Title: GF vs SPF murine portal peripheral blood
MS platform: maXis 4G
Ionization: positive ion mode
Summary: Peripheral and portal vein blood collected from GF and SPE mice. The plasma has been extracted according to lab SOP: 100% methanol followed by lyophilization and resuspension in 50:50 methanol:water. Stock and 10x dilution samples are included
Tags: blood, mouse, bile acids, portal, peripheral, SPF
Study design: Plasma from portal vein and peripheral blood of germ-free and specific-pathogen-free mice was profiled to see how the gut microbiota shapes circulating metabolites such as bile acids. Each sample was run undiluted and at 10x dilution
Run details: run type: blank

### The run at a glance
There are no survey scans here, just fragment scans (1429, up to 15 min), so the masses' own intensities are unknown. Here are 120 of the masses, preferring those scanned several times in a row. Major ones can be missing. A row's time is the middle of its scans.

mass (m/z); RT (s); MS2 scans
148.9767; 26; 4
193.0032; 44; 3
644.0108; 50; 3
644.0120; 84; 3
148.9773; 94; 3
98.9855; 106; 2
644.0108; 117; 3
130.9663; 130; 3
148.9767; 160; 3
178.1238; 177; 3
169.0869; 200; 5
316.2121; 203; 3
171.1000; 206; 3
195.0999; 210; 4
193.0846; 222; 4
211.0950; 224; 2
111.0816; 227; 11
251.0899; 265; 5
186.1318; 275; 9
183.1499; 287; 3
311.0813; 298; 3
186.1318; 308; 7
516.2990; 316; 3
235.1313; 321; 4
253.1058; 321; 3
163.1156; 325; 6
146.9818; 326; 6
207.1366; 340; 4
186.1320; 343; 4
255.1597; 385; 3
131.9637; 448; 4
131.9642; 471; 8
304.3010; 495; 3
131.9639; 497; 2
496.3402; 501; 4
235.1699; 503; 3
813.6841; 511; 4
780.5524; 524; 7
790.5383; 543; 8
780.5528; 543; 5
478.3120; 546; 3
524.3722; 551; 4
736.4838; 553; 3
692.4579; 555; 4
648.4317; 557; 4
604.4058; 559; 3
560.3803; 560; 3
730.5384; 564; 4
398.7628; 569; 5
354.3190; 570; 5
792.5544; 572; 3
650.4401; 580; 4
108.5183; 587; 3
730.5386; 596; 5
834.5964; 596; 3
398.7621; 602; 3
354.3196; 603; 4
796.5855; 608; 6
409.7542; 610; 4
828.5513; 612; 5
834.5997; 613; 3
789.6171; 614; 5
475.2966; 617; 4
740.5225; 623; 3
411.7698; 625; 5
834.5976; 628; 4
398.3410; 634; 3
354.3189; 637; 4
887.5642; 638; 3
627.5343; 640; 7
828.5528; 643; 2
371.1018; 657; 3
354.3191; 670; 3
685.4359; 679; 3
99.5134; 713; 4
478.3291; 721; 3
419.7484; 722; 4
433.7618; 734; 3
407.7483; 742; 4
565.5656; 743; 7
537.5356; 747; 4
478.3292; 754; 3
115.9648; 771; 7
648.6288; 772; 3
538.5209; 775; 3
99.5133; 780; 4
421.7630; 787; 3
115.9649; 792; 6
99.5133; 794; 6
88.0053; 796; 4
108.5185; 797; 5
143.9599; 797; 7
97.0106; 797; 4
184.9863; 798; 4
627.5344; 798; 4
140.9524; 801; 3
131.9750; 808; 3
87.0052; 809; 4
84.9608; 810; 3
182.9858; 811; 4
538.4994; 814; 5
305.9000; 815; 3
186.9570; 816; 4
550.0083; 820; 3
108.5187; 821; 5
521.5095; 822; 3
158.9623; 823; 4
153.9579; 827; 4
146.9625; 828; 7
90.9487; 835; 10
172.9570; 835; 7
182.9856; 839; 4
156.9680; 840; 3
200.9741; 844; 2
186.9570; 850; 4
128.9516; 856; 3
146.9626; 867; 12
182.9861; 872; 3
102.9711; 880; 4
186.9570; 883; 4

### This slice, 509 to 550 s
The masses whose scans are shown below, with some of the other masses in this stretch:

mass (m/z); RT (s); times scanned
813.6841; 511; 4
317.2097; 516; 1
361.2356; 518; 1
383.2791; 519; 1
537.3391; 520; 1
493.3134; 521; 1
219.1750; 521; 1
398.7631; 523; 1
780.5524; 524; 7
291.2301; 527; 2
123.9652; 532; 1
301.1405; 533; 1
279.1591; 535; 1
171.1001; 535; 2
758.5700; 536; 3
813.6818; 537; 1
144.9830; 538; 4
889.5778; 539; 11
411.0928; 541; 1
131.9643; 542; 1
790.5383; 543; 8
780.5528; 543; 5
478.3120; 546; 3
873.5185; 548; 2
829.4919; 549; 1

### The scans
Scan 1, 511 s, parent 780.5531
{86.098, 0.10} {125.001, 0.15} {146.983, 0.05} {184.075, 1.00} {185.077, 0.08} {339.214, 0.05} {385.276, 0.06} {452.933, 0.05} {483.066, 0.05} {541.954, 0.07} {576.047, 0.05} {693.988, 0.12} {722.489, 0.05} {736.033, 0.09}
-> Assigned product ions: 339.214 C26H27+, 184.075 C5H15NO4P+, 125.001 C2H6O4P+. Likely the lipid PC 36:5 (C44H78NO8P, [M+H]+). Confidence 0.86.

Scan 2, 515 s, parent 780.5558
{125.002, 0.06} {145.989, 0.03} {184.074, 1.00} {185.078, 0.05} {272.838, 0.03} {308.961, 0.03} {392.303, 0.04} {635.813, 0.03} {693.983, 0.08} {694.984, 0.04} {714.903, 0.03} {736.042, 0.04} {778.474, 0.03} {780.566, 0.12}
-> phosphatidylcholine; PC 36:5; C44H78NO8P; [M+H]+.

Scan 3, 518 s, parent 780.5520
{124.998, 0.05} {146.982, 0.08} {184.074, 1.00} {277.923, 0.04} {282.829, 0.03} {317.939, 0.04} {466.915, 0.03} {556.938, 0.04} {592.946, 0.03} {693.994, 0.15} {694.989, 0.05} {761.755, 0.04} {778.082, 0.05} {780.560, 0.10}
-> Likely formula C44H78NO8P ([M+H]+, ion C44H79NO8P+). Confidence 0.96. Class: Glycerophospholipids.

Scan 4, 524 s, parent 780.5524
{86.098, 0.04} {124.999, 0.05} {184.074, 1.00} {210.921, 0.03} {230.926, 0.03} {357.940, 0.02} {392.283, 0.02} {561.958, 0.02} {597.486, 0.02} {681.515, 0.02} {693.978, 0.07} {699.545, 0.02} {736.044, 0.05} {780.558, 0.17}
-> Level 3: PC 36:5 | C44H78NO8P | [M+H]+. Sum composition; the individual chains are not resolved.

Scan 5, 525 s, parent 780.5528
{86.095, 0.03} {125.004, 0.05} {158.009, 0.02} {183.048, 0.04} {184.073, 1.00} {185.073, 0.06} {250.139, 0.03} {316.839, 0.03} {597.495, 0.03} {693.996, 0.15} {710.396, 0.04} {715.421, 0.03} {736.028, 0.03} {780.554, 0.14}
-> Lipid: PC 36:5 (C44H78NO8P, [M+H]+).

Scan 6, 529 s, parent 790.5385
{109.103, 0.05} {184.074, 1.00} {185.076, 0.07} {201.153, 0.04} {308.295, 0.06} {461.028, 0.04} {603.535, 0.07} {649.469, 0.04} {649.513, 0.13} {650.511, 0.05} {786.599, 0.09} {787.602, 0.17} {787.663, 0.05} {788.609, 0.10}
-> Fragments: 603.535 C39H71O4+, 308.295 C20H38NO+, 184.074 C5H15NO4P+, 109.103 C8H13+. Ion formula C45H77NO8P+; adduct and structure open. Confidence 0.98. Class: Glycerophospholipids.

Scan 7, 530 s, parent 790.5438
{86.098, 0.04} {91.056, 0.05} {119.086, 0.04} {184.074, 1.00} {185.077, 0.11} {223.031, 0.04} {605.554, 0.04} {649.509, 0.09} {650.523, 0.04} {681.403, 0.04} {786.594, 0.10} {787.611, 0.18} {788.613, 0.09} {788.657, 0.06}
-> Assigned ions: 184.074 C5H15NO4P+, 91.056 C7H7+. Best ion formula, uncertain: C45H77NO8P+.

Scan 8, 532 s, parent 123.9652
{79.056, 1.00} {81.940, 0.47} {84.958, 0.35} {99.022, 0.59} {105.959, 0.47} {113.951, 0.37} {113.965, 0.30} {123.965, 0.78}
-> Reads as inorganic or metal-containing ion. Confidence 0.65.

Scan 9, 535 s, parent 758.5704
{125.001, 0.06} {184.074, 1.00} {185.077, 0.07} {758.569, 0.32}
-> Assigned product ions: 184.074 C5H15NO4P+, 125.001 C2H6O4P+. PC 34:2, C42H80NO8P, [M+H]+; phosphatidylcholine by its class-specific fragments.

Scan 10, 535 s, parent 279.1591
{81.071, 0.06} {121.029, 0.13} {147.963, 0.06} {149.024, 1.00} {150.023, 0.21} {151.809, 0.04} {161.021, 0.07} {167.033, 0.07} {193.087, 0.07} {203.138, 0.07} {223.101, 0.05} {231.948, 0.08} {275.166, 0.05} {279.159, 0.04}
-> Fragment formulas: 193.087 C11H13O3+, 149.024 C8H5O3+, 121.029 C7H5O2+, 81.071 C6H9+. Likely formula C16H22O4 ([M+H]+, ion C16H23O4+). Confidence 0.90. Class: Benzene and substituted derivatives.
Chance of each structure for C16H22O4 [M+H]+:
- Diisobutyl phthalate, CC(C)COC(=O)c1ccccc1C(=O)OCC(C)C, p=0.16
- di-sec-butyl phthalate, CCC(C)OC(=O)c1ccccc1C(=O)OC(C)CC, p=0.05
- Dibutyl phthalate, CCCCOC(=O)c1ccccc1C(=O)OCCCC, p=0.05
- other, p=0.74

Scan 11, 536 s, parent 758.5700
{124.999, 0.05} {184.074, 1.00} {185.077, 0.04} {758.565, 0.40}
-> Lipid: PC 34:2 (C42H80NO8P, [M+H]+).

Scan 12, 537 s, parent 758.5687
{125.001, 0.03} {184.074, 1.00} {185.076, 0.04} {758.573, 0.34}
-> Fragments are those of a phosphatidylcholine. Mass fits PC 34:2, C42H80NO8P, as [M+H]+.

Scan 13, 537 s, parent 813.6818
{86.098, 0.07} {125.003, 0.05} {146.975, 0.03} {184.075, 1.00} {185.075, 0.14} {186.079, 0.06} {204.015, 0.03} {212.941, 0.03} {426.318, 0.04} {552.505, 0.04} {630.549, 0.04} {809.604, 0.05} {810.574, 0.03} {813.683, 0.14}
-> Lipid: SM 42:2;O2 (C47H93N2O6P, [M+H]+).

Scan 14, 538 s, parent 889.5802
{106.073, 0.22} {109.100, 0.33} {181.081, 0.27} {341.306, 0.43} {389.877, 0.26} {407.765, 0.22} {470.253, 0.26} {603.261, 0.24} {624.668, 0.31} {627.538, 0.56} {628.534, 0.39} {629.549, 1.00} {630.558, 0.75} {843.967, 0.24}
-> Fragment formulas: 627.538 C41H71O4+, 341.306 C21H41O3+. Likely the lipid PI 38:3 (C47H85O13P, [M+H]+).

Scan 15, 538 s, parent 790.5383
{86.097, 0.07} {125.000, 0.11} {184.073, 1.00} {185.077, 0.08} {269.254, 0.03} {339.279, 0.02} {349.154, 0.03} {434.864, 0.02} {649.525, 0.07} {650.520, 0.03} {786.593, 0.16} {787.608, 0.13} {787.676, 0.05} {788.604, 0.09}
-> Ion formula C45H77NO8P+; adduct and structure open. Confidence 0.99. Class: Glycerophospholipids.

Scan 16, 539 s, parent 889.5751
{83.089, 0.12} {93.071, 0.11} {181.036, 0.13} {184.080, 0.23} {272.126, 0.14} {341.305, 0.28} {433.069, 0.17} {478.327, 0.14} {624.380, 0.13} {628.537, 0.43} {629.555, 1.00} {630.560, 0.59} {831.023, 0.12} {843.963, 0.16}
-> Tentatively the lipid PI 38:3 (C47H85O13P, [M+H]+). A better scan would help confirm this. Confidence 0.67.

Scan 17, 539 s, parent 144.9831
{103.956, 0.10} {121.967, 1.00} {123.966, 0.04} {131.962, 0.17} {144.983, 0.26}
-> Reads as inorganic or metal-containing ion. A better scan would help confirm this. Confidence 0.73.

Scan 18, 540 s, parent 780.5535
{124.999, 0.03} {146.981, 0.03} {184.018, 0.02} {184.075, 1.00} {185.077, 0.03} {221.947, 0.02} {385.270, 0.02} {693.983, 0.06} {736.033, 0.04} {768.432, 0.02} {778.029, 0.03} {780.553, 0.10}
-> Likely the lipid PC 36:5 (C44H78NO8P, [M+H]+). A better scan would help confirm this. Confidence 0.80.

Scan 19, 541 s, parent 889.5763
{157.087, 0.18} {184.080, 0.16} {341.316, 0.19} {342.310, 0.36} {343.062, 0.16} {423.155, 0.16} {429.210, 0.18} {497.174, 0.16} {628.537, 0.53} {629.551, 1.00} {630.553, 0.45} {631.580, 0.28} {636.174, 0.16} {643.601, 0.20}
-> Best ion formula, uncertain: C47H86O13P+. A better scan would help confirm this.

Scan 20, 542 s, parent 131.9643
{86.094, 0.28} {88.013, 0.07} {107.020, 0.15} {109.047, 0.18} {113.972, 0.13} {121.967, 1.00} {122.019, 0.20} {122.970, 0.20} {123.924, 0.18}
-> Reads as inorganic or metal-containing ion. A better scan would help confirm this. Confidence 0.54.

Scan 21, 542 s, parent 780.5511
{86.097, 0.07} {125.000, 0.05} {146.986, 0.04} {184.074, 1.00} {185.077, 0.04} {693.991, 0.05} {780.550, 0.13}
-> Peaks explained: 184.074 C5H15NO4P+, 125.000 C2H6O4P+, 86.097 C5H12N+. Likely formula C44H78NO8P ([M+H]+, ion C44H79NO8P+). Confidence 0.95. Class: Glycerophospholipids.

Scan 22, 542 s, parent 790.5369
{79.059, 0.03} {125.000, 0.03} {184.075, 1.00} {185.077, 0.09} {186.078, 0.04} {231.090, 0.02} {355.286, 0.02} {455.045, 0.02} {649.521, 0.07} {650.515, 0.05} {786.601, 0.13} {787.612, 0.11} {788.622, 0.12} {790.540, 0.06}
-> Ion formula C45H77NO8P+; adduct and structure open. Confidence 0.99. Class: Glycerophospholipids.

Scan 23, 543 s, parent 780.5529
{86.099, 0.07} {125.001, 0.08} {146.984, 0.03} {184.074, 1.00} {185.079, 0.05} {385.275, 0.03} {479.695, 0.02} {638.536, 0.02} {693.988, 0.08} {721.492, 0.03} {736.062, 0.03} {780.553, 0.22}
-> Likely the lipid PC 36:5 (C44H78NO8P, [M+H]+). A better scan would help confirm this. Confidence 0.70.

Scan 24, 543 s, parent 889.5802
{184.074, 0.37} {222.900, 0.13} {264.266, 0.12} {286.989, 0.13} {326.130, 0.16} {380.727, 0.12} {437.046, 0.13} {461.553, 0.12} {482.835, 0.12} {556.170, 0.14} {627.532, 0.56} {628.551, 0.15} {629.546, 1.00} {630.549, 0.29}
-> No formula scored well. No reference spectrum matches.

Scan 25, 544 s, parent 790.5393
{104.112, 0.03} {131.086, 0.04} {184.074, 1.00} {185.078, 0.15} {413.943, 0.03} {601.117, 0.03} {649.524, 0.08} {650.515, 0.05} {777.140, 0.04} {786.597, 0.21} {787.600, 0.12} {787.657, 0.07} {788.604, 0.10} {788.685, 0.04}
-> Ion formula C45H77NO8P+; adduct and structure open. Confidence 0.99. Class: Glycerophospholipids.

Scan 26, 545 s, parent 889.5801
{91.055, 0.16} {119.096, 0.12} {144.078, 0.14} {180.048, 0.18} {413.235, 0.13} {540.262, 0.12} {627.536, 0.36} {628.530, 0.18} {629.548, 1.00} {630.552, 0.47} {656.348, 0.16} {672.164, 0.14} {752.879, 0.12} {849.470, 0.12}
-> Fragment formulas: 627.536 C41H71O4+, 413.235 C25H33O5+, 91.055 C7H7+. Tentatively the lipid PI 38:3 (C47H85O13P, [M+H]+). Confidence 0.58.

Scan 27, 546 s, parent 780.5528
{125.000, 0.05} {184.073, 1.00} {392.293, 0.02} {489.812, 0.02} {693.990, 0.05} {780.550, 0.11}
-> Peaks explained: 184.073 C5H15NO4P+, 125.000 C2H6O4P+. phosphatidylcholine; PC 36:5; C44H78NO8P; [M+H]+.

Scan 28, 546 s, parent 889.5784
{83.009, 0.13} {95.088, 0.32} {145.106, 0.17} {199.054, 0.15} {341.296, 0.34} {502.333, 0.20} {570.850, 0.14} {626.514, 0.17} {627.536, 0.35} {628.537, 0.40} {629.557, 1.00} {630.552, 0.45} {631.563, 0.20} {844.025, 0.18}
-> Fragment formulas: 629.557 C41H73O4+, 627.536 C41H71O4+. Best ion formula, uncertain: C47H86O13P+. Confidence 0.63. Class: Glycerophospholipids.

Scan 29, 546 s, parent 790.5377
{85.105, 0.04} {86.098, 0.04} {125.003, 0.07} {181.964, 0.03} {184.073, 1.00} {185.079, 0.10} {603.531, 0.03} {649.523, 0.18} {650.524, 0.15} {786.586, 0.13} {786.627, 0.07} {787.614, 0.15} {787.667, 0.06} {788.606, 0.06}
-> Mass differences fit C2H8NO4P to 649.523. Ion formula C45H77NO8P+; adduct and structure open.

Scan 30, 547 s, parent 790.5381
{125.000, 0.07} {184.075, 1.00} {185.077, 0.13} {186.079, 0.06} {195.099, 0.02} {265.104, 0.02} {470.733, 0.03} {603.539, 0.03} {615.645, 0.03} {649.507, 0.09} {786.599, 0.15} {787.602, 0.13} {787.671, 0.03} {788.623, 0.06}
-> Ion formula C45H77NO8P+; adduct and structure open. Confidence 0.99.

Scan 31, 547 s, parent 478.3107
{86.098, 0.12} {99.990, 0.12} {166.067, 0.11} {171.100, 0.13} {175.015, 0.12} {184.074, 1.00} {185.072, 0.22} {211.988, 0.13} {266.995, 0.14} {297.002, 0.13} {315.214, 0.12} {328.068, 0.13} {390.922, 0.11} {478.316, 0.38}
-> No formula scored well. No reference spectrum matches.

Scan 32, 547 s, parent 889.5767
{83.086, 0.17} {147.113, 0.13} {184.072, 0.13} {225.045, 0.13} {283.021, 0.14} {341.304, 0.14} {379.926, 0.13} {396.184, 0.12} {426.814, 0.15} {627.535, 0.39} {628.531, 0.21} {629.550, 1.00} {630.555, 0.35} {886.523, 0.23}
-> Best ion formula, uncertain: C47H86O13P+. A better scan would help confirm this.

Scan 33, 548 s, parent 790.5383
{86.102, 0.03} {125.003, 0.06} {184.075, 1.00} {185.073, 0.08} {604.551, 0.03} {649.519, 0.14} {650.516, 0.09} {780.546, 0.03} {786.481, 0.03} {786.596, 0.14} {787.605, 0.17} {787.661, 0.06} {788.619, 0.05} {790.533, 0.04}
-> Ion formula C45H77NO8P+; adduct and structure open. Confidence 0.99. Class: Glycerophospholipids.

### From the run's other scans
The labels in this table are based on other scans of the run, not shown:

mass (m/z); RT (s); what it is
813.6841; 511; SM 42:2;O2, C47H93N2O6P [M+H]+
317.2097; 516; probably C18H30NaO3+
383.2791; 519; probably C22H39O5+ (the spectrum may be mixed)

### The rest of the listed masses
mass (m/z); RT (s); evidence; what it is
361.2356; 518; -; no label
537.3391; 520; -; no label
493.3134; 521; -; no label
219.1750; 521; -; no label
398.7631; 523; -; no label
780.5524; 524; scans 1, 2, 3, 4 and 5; likely PC 36:5, C44H78NO8P [M+H]+
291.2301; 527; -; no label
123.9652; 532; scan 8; probably an inorganic or metal-containing ion
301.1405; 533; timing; probably [M+Na]+ of the molecule that gives 279.1591 (C16H22O4)
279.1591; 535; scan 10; probably C16H22O4 [M+H]+
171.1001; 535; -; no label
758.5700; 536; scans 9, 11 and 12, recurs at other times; PC 34:2, C42H80NO8P [M+H]+ (perhaps background, or a peak's tail)
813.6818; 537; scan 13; SM 42:2;O2, C47H93N2O6P [M+H]+
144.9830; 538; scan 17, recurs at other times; probably an inorganic or metal-containing ion (perhaps background, or a peak's tail)
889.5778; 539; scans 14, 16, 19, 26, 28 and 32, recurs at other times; likely PI 38:3, C47H85O13P [M+H]+ (perhaps background, or a peak's tail)
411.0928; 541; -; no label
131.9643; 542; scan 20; probably an inorganic or metal-containing ion
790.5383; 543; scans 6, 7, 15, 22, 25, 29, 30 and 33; C45H77NO8P+
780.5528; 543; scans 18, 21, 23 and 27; likely PC 36:5, C44H78NO8P [M+H]+
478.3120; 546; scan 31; no label
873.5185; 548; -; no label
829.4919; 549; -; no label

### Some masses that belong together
- At 535 s, 2 masses probably come from one molecule, C16H22O4: 279.1591 [M+H]+ and 301.1405 [M+Na]+.